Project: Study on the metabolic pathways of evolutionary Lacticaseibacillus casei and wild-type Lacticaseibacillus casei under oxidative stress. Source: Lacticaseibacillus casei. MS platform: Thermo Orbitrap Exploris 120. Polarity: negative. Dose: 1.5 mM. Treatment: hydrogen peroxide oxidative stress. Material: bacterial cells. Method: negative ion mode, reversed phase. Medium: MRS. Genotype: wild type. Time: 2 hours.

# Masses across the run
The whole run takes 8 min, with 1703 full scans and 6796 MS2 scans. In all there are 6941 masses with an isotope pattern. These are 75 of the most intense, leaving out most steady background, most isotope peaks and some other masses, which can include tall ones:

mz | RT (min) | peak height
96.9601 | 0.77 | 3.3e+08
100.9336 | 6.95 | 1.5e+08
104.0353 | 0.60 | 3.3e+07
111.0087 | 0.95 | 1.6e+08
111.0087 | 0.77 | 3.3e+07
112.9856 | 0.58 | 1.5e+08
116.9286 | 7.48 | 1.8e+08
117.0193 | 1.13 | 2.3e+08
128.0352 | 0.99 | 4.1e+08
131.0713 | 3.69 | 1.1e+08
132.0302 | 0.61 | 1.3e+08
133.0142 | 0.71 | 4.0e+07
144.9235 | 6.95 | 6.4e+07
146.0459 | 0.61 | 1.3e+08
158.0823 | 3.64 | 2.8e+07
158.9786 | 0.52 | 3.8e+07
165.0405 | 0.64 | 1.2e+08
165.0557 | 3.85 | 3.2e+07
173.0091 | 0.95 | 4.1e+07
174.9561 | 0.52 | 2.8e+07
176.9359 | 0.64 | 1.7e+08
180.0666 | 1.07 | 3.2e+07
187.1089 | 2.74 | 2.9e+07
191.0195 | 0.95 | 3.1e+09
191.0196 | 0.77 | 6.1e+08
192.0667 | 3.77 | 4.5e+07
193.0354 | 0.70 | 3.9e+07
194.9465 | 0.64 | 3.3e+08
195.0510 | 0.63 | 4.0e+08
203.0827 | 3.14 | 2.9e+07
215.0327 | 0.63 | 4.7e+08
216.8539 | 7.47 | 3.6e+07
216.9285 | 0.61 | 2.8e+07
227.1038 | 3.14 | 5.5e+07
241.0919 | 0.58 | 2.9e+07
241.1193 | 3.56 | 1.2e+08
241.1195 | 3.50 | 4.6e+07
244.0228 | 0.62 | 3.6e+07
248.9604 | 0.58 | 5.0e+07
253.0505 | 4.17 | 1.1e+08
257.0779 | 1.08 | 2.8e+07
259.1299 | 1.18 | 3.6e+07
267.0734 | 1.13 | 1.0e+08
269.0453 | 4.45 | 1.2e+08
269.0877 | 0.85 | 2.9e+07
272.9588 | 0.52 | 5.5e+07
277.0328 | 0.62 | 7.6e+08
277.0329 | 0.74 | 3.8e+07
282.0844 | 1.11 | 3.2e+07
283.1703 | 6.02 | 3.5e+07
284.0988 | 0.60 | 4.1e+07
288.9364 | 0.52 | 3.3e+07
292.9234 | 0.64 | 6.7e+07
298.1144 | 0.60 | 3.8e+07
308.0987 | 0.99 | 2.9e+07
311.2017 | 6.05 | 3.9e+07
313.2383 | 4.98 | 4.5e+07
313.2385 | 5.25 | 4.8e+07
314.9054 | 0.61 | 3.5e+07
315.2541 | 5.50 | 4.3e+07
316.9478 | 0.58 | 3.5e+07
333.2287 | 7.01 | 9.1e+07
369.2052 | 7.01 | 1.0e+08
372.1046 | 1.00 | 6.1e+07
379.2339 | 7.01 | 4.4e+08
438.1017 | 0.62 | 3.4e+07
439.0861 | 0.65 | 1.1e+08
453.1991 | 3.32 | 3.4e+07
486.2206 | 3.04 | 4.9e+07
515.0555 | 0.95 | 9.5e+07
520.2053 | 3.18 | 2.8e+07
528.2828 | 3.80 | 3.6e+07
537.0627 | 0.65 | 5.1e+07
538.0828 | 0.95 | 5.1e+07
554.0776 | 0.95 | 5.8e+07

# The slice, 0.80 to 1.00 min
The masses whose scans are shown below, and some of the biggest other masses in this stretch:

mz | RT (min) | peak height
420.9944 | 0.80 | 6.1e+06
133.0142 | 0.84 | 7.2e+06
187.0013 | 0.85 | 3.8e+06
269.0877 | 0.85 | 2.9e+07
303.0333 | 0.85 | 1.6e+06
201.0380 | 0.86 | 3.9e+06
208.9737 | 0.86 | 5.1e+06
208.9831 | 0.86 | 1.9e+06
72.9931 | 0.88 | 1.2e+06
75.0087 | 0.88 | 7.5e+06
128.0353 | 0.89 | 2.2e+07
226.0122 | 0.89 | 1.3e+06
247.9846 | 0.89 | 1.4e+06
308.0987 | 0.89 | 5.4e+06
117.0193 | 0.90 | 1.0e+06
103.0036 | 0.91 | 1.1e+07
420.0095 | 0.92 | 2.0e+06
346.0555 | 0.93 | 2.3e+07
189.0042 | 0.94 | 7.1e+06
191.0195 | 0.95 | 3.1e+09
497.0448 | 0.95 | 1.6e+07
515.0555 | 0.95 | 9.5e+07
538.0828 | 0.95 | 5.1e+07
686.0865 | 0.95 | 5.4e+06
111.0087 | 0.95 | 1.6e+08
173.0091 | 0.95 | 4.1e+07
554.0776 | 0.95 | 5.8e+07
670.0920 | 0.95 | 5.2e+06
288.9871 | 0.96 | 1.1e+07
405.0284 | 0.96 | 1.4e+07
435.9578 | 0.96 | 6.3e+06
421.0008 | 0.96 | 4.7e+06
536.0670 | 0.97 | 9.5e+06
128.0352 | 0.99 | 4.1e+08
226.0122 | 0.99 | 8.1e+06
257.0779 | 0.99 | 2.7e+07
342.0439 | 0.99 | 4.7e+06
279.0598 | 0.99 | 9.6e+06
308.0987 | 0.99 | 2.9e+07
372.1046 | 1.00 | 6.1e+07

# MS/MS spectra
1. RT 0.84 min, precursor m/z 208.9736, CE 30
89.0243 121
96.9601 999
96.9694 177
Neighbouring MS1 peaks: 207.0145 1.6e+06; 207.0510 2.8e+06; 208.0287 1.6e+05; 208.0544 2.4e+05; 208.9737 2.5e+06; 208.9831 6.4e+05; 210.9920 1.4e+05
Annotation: Likely inorganic or metal-containing ion.

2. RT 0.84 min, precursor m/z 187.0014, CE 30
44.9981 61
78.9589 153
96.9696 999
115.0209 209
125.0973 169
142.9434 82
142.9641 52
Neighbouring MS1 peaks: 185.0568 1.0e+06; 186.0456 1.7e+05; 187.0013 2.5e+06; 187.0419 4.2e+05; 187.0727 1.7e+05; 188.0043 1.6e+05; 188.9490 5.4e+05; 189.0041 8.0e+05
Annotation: C3H8O7P-; most likely C3H9O7P as [M-H]-. No structure assigned.
Structure candidates for C3H9O7P [M-H]-, most likely first: 1,2,3-trihydroxypropyl dihydrogen phosphate, O=P(O)(O)OC(O)C(O)CO (0.24); [(2R)-2,3,3-trihydroxypropyl] dihydrogen phosphate, O=P(O)(O)OCC(O)C(O)O (0.21); [(2R)-2-hydroperoxy-3-hydroxypropyl] dihydrogen phosphate, O=P(O)(O)OCC(CO)OO (0.04); 3,3,3-trihydroxypropyl dihydrogen phosphate, O=P(O)(O)OCCC(O)(O)O (0.04); not listed (0.47)

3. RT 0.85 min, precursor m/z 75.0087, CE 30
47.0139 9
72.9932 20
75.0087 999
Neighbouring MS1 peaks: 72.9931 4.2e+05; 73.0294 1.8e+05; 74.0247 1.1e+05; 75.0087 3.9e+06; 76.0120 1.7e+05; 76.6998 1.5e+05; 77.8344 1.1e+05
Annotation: Losses from the precursor: CO to 47.0139. Composition C2H3O3-; not identified further. Possibly formed in the source.

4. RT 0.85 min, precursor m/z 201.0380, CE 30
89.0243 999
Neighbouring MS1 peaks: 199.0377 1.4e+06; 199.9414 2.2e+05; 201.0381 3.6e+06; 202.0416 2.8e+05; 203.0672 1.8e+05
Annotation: C6H10NaO6-; most likely C6H12O6 as [M+Na-2H]-. No structure assigned. Another ion of the same compound would help confirm this.

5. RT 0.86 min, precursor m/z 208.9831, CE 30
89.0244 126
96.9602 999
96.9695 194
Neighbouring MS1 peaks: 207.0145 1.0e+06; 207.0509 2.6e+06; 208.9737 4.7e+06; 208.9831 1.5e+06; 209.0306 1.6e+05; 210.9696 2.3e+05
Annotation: Elutes with scan 2, and together they fit one molecule, C3H9O7P, as [M-H]- there and [M+Na-2H]- here. That would make the ion C3H7NaO7P-.

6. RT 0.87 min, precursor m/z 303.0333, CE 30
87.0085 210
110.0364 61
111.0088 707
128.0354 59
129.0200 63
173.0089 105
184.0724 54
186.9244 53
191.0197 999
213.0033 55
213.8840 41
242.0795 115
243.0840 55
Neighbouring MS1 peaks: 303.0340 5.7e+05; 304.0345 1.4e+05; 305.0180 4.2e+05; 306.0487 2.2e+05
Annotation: Small ions: 128.0354 C5H6NO3-, 111.0088 C5H3O3-, 110.0364 C4H4N3O-, 87.0085 C3H3O3-.

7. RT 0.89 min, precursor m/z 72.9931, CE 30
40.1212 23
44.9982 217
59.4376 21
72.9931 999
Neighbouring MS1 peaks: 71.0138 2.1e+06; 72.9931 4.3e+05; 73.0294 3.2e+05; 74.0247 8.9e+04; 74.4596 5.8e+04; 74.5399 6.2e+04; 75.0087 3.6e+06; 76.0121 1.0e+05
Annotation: Losses from the precursor: CO to 44.9982. C2HO3-; most likely C2H2O3 as [M-H]-. No structure assigned. This scan alone may not settle the call.
Structure candidates for C2H2O3 [M-H]-, most likely first: glyoxylate, O=CC(=O)O (0.37); not listed (0.63)

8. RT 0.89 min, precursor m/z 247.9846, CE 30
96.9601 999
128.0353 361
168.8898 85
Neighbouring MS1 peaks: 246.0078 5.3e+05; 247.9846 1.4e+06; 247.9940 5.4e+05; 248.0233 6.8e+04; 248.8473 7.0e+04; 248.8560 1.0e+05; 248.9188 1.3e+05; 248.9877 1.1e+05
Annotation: Likely inorganic or metal-containing ion.

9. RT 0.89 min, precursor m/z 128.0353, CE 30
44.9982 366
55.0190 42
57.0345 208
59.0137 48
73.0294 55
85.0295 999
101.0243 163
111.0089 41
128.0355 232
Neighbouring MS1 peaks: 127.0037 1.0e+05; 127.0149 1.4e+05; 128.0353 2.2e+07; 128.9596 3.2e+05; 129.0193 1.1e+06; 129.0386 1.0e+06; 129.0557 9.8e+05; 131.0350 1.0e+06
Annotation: Composition C5H6NO3-; not identified further.

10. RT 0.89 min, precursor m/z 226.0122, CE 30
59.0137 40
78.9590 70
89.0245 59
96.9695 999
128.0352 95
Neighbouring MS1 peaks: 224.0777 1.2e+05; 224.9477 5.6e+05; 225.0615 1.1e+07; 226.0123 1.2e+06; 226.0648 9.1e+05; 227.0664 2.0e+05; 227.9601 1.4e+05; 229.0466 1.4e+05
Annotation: C5H9NO7P-; most likely C5H10NO7P as [M-H]-. No structure assigned. Likely class: Carboxylic acids and derivatives.
Structure candidates for C5H10NO7P [M-H]-, most likely first: gamma-Glutamyl phosphate, NC(CCC(=O)OP(=O)(O)O)C(=O)O (0.29); not listed (0.71)

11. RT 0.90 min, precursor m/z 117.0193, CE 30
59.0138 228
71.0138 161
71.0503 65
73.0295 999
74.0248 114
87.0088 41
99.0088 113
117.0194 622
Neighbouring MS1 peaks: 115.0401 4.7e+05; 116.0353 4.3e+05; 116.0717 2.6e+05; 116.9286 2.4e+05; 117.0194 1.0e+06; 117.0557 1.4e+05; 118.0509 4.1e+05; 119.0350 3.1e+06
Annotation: Composition C4H5O4-; not identified further.

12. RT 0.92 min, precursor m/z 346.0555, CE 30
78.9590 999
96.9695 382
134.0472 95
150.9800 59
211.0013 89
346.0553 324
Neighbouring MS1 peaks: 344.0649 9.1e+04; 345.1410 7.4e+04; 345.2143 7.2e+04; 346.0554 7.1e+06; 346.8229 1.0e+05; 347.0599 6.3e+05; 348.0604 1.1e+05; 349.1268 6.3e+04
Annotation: Fragments: 211.0013 C5H8O7P-, 150.9800 C3H4O5P-, 134.0472 C5H4N5-, 96.9695 H2O4P-, 78.9590 O3P-. [M-H]-, C10H14N5O7P, Nc1ncnc2c1ncn2C1OC(COP(=O)(O)O)C(O)C1O, adenosine 5'-monophosphate [level 2] Ambiguous: 3'-AMP (Nc1ncnc2c1ncn2C1OC(CO)C(OP(=O)(O)O)C1O) fits too. Belongs to Nucleosides, nucleotides, and analogues / Purine nucleotides.

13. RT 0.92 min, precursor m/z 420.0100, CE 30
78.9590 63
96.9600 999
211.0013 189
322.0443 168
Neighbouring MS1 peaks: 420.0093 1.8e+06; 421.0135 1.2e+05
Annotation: Candidate ion formulas, none certain: C14H15ClN3O6S2- 0.50. Assuming C14H15ClN3O6S2-: fragments: 96.9600 HO4S-, 78.9590 CClO2-.

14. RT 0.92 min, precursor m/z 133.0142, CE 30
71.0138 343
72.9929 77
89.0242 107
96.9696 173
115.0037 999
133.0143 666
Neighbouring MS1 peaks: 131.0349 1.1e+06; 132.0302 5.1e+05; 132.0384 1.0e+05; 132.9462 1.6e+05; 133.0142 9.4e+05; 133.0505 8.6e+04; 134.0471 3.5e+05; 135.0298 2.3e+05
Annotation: Assigned product ions: 115.0037 C4H3O4-, 89.0242 C3H5O3-, 72.9929 C2HO3-, 71.0138 C3H3O2-. Neutral formula C4H6O5 ([M-H]-); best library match Malic acid, SMILES O=C(O)CC(O)C(=O)O. (Organic acids and derivatives > Hydroxy acids and derivatives)

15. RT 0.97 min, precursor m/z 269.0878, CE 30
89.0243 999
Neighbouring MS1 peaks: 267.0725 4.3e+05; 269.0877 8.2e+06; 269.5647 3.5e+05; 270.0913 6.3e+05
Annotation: Composition C9H17O9-; not identified further.

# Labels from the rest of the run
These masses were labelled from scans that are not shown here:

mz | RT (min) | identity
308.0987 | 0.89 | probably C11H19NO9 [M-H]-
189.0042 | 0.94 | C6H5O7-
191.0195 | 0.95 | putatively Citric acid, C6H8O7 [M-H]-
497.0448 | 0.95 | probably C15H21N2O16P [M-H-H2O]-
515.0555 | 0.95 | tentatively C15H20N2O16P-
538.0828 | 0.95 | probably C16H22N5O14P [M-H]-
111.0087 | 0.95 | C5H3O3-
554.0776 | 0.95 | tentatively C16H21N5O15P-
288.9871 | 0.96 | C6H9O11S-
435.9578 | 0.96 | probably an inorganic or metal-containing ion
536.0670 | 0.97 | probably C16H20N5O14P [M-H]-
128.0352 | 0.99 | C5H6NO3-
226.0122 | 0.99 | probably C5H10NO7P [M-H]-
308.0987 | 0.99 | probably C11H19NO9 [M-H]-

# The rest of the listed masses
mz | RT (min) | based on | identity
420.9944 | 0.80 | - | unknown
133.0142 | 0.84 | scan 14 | putatively Malic acid, C4H6O5 [M-H]-
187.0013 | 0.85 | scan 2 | probably C3H9O7P [M-H]-
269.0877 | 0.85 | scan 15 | C9H17O9-
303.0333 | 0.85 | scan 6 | unknown
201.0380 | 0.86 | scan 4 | probably C6H12O6 [M+Na-2H]-
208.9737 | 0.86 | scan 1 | probably an inorganic or metal-containing ion
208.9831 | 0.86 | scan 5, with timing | probably [M+Na-2H]- of the molecule that gives 187.0013 (C3H9O7P)
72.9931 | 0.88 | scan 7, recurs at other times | probably C2H2O3 [M-H]- (perhaps background, or a peak's tail)
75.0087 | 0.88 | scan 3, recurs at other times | probably C2H3O3- (perhaps background, or a peak's tail)
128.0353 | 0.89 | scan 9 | C5H6NO3-
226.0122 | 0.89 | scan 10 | probably C5H10NO7P [M-H]-
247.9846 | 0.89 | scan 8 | probably an inorganic or metal-containing ion
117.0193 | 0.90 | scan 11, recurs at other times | C4H5O4- (perhaps background, or a peak's tail)
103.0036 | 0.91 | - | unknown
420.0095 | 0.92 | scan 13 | unknown
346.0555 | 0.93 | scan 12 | putatively adenosine 5'-monophosphate or an isomer, C10H14N5O7P [M-H]-
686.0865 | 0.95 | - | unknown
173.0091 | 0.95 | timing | probably [M-H-H2O]- of the molecule that gives 191.0195 (putatively Citric acid)
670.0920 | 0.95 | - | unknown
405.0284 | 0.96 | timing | probably [2M+Na-2H]- of the molecule that gives 191.0195 (putatively Citric acid)
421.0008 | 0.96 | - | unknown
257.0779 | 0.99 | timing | probably [2M-H]- of the molecule that gives 128.0352 (C5H7NO3)
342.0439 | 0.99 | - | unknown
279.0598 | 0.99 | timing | probably [2M+Na-2H]- of the molecule that gives 128.0352 (C5H7NO3)
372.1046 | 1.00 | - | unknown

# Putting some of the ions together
- At 0.85 min, 2 masses probably come from one molecule, C3H9O7P: 187.0013 [M-H]- and 208.9831 [M+Na-2H]-.
- At 0.95 min, 3 masses probably come from one molecule, putatively Citric acid (C6H8O7): 191.0195 [M-H]-, 173.0091 [M-H-H2O]- and 405.0284 [2M+Na-2H]-.
- At 0.99 min, 3 masses probably come from one molecule, C5H7NO3: 128.0352 [M-H]-, 257.0779 [2M-H]- and 279.0598 [2M+Na-2H]-.